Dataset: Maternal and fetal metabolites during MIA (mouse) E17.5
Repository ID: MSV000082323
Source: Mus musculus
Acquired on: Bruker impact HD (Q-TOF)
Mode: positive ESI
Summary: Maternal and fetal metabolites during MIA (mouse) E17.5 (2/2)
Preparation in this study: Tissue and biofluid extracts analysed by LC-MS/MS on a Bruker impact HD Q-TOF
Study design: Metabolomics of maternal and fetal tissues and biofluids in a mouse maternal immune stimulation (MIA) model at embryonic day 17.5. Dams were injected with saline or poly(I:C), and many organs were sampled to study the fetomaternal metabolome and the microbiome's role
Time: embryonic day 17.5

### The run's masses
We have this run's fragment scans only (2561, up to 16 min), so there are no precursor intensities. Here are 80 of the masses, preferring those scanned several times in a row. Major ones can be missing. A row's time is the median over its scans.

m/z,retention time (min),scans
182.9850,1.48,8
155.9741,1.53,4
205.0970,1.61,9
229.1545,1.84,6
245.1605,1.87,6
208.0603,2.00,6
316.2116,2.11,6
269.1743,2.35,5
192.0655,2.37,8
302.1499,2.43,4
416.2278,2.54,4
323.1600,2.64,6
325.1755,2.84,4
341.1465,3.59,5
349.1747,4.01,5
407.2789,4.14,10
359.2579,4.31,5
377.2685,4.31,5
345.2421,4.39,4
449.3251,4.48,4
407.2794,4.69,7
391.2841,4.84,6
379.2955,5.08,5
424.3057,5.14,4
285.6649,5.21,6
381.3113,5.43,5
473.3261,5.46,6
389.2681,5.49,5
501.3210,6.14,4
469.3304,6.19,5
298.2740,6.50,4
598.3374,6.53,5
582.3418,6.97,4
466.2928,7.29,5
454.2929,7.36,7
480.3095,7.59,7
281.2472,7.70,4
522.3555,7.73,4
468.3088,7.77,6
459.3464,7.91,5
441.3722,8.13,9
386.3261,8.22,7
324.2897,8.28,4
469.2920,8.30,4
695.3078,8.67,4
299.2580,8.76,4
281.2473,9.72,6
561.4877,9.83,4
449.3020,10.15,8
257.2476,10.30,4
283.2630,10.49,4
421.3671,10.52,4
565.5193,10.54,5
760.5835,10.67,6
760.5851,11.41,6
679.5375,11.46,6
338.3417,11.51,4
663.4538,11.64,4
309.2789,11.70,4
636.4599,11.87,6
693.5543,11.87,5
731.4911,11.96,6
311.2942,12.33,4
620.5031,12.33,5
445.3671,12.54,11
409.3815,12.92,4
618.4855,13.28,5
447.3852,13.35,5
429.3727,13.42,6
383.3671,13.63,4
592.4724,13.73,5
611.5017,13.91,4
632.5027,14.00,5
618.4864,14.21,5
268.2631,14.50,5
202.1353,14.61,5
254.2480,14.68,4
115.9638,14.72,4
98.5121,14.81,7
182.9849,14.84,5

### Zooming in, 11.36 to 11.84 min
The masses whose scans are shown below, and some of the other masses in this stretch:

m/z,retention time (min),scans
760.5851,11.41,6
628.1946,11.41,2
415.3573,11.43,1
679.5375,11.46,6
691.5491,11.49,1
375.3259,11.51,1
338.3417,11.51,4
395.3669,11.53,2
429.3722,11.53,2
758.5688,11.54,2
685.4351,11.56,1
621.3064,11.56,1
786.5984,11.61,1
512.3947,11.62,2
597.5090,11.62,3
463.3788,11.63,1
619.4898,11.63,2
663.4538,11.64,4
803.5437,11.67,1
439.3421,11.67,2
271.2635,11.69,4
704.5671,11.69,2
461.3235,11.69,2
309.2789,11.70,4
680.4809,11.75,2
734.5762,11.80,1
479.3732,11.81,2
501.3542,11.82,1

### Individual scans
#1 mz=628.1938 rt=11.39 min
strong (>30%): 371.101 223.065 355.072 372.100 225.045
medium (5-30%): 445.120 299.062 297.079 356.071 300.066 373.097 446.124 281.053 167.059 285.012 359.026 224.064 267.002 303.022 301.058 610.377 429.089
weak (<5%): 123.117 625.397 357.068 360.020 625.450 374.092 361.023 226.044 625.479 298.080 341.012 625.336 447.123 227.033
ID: Likely siloxane background ion.

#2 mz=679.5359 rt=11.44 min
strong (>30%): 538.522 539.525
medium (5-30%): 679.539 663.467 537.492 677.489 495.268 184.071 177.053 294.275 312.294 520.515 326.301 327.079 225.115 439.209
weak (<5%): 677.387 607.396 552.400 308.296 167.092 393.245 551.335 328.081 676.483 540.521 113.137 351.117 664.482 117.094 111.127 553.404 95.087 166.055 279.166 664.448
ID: The ion is C36H76N2O7P+. Class: Organic phosphoric acids and derivatives. A better scan would help confirm this.
Assigned peaks: 552.400: C28H59NO7P+; 679.539: C36H76N2O7P+ precursor

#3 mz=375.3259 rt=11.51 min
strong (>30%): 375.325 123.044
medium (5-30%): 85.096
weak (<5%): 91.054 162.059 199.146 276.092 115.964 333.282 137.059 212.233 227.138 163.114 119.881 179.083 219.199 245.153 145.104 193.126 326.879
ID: Best ion formula, uncertain: C25H43O2+.
Assigned peaks: 91.054: C7H7+; 123.044: C7H7O2+; 137.059: C8H9O2+; 375.325: C25H43O2+ precursor

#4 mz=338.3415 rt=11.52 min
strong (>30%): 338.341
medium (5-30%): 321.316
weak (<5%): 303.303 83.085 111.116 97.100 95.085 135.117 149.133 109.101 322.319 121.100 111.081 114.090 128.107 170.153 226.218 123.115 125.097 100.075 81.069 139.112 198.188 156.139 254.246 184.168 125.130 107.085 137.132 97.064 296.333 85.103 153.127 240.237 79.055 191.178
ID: Ion C22H44NO+, likely [M+H]+ of C22H43NO; structure open. Class: Fatty Acyls.
Assigned peaks: 79.055: C6H7+; 81.069: C6H9+; 83.085: C6H11+; 95.085: C7H11+; 97.064: C6H9O+; 97.100: C7H13+; 100.075: C5H10NO+; 107.085: C8H11+; 109.101: C8H13+; 111.081: C7H11O+; 111.116: C8H15+; 114.090: C6H12NO+; 125.097: C8H13O+; 128.107: C7H14NO+; 135.117: C10H15+; 137.132: C10H17+; 139.112: C9H15O+; 149.133: C11H17+; 153.127: C10H17O+; 156.139: C9H18NO+; 170.153: C10H20NO+; 303.303: C22H39+; 321.316: C22H41O+; 338.341: C22H44NO+ precursor

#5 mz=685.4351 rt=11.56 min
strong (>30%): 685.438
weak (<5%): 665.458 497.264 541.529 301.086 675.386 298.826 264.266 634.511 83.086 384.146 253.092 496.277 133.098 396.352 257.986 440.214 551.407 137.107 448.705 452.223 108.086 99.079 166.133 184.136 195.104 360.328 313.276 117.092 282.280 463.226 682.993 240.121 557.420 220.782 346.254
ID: The ion is C42H63NaO4P+. Another ion of the same compound would help confirm this.

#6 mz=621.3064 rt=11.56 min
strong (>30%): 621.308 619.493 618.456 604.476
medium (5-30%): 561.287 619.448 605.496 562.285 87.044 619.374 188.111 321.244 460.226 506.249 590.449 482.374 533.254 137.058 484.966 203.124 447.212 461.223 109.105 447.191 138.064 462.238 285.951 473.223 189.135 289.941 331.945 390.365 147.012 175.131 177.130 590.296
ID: Low-mass fragments fit 87.044 C4H7O2+. Formula: undetermined. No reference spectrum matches.

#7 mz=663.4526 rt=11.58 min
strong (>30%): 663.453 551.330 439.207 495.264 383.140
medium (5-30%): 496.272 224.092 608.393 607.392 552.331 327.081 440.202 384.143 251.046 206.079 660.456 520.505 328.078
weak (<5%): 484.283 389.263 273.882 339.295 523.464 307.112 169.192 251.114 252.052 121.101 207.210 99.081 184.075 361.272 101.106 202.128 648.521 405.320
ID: Likely Tris(2,4-di-tert-butylphenyl)phosphate, CC(C)(C)c1ccc(OP(=O)(Oc2ccc(C(C)(C)C)cc2C(C)(C)C)Oc2ccc(C(C)(C)C)cc2C(C)(C)C)c(C(C)(C)C)c1 or a close isomer (C42H63O4P, [M+H]+). Class: Organic phosphoric acids and derivatives.
Assigned peaks: 99.081: C6H11O+; 121.101: C9H13+; 251.046: C12H12O4P+; 307.112: C23H15O+; 383.140: C22H24O4P+; 495.264: C30H40O4P+; 496.272: C30H41O4P+•; 551.330: C34H48O4P+; 607.392: C38H56O4P+; 663.453: C42H64O4P+ precursor
Ranked candidates for C42H63O4P [M+H]+: Tris(2,4-di-tert-butylphenyl)phosphate, CC(C)(C)c1ccc(OP(=O)(Oc2ccc(C(C)(C)C)cc2C(C)(C)C)Oc2ccc(C(C)(C)C)cc2C(C)(C)C)c(C(C)(C)C)c1: 0.40; other: 0.60

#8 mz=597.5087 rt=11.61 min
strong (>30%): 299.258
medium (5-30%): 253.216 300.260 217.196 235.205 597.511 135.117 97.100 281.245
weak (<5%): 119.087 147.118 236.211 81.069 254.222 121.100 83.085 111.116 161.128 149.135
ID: Best ion formula, uncertain: C36H69O6+.
Assigned peaks: 135.117: C10H15+; 235.205: C16H27O+; 253.216: C16H29O2+; 299.258: C18H35O3+; 597.511: C36H69O6+ precursor

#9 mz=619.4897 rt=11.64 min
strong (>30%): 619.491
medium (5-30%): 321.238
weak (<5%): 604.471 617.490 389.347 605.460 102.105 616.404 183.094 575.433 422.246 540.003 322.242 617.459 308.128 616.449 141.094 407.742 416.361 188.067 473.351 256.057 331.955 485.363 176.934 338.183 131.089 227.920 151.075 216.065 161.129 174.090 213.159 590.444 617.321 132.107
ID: Best ion formula, uncertain: C36H68NaO6+. Another ion of the same compound would help confirm this.
Assigned peaks: 151.075: C9H11O2+; 321.238: C18H34NaO3+; 619.491: C36H68NaO6+ precursor

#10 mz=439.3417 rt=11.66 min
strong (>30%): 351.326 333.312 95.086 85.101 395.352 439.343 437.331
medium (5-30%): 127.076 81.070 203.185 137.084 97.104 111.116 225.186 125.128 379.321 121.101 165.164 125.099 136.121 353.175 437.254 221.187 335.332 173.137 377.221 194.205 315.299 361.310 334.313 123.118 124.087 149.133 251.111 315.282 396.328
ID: Best ion formula, uncertain: C26H47O5+.

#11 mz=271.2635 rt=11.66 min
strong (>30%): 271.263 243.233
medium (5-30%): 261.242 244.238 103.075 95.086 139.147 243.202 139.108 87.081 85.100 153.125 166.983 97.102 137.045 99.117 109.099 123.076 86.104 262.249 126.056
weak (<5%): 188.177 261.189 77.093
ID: Ion C17H35O2+, likely [M+H]+ of C17H34O2; structure open.

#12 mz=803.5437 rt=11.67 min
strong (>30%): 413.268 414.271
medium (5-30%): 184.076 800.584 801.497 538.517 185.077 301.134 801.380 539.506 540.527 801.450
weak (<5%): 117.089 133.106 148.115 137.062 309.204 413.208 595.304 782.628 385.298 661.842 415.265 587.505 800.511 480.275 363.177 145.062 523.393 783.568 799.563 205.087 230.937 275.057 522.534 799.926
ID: The ion is C48H76NaO8+.
Assigned peaks: 309.204: C16H30NaO4+; 413.208: C26H30NaO3+; 413.268: C26H37O4+

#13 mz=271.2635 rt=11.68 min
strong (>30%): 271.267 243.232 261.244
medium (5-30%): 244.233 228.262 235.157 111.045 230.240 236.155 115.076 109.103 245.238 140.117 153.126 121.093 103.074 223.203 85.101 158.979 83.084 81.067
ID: [M+H]+ of C17H34O2; a weak lead is Ethyl pentadecanoate, CCCCCCCCCCCCCCC(=O)OCC or something close to it.

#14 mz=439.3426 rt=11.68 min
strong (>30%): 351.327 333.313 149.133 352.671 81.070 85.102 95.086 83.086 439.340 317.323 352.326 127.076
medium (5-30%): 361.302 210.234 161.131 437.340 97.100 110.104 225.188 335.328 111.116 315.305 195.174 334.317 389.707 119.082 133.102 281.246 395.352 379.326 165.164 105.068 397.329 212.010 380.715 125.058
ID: Best ion formula, uncertain: C26H47O5+. A better scan would help confirm this.

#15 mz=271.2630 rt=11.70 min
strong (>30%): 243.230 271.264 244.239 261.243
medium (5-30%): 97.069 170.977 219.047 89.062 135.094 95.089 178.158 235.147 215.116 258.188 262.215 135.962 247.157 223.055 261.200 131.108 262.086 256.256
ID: Ion C17H35O2+, likely [M+H]+ of C17H34O2; structure open.

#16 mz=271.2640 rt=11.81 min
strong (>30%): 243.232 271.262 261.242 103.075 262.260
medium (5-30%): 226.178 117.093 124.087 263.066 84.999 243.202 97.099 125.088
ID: Best ion formula, uncertain: C17H35O2+. A better scan would help confirm this.

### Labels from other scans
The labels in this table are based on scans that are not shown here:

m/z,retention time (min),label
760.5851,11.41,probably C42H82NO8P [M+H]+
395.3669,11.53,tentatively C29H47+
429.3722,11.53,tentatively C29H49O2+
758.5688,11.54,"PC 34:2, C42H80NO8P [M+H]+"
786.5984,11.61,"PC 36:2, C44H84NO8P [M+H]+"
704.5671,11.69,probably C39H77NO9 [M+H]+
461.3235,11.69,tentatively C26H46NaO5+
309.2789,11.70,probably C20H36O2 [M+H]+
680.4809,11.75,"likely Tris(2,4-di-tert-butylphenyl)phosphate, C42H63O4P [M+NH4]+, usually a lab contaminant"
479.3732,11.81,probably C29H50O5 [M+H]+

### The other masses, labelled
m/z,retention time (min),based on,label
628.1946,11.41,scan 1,probably a siloxane background ion
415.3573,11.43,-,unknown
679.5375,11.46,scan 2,probably C36H76N2O7P+
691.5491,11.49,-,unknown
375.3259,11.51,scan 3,tentatively C25H43O2+
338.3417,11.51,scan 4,probably C22H43NO [M+H]+
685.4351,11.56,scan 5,probably C42H63NaO4P+
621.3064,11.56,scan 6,unknown
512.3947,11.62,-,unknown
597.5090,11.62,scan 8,tentatively C36H69O6+
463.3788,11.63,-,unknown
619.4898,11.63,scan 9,tentatively C36H68NaO6+
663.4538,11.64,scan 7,"likely Tris(2,4-di-tert-butylphenyl)phosphate or an isomer, C42H63O4P [M+H]+, usually a lab contaminant"
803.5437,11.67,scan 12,C48H76NaO8+
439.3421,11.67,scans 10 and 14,tentatively C26H47O5+
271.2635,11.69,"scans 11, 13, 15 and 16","tentatively Ethyl pentadecanoate or an isomer, C17H34O2 [M+H]+"
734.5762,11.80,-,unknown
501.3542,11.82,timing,probably [M+Na]+ of the molecule that gives 479.3732 (C29H50O5)

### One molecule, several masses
- At 11.81 min, 2 masses probably come from one molecule, C29H50O5: 479.3732 [M+H]+ and 501.3542 [M+Na]+.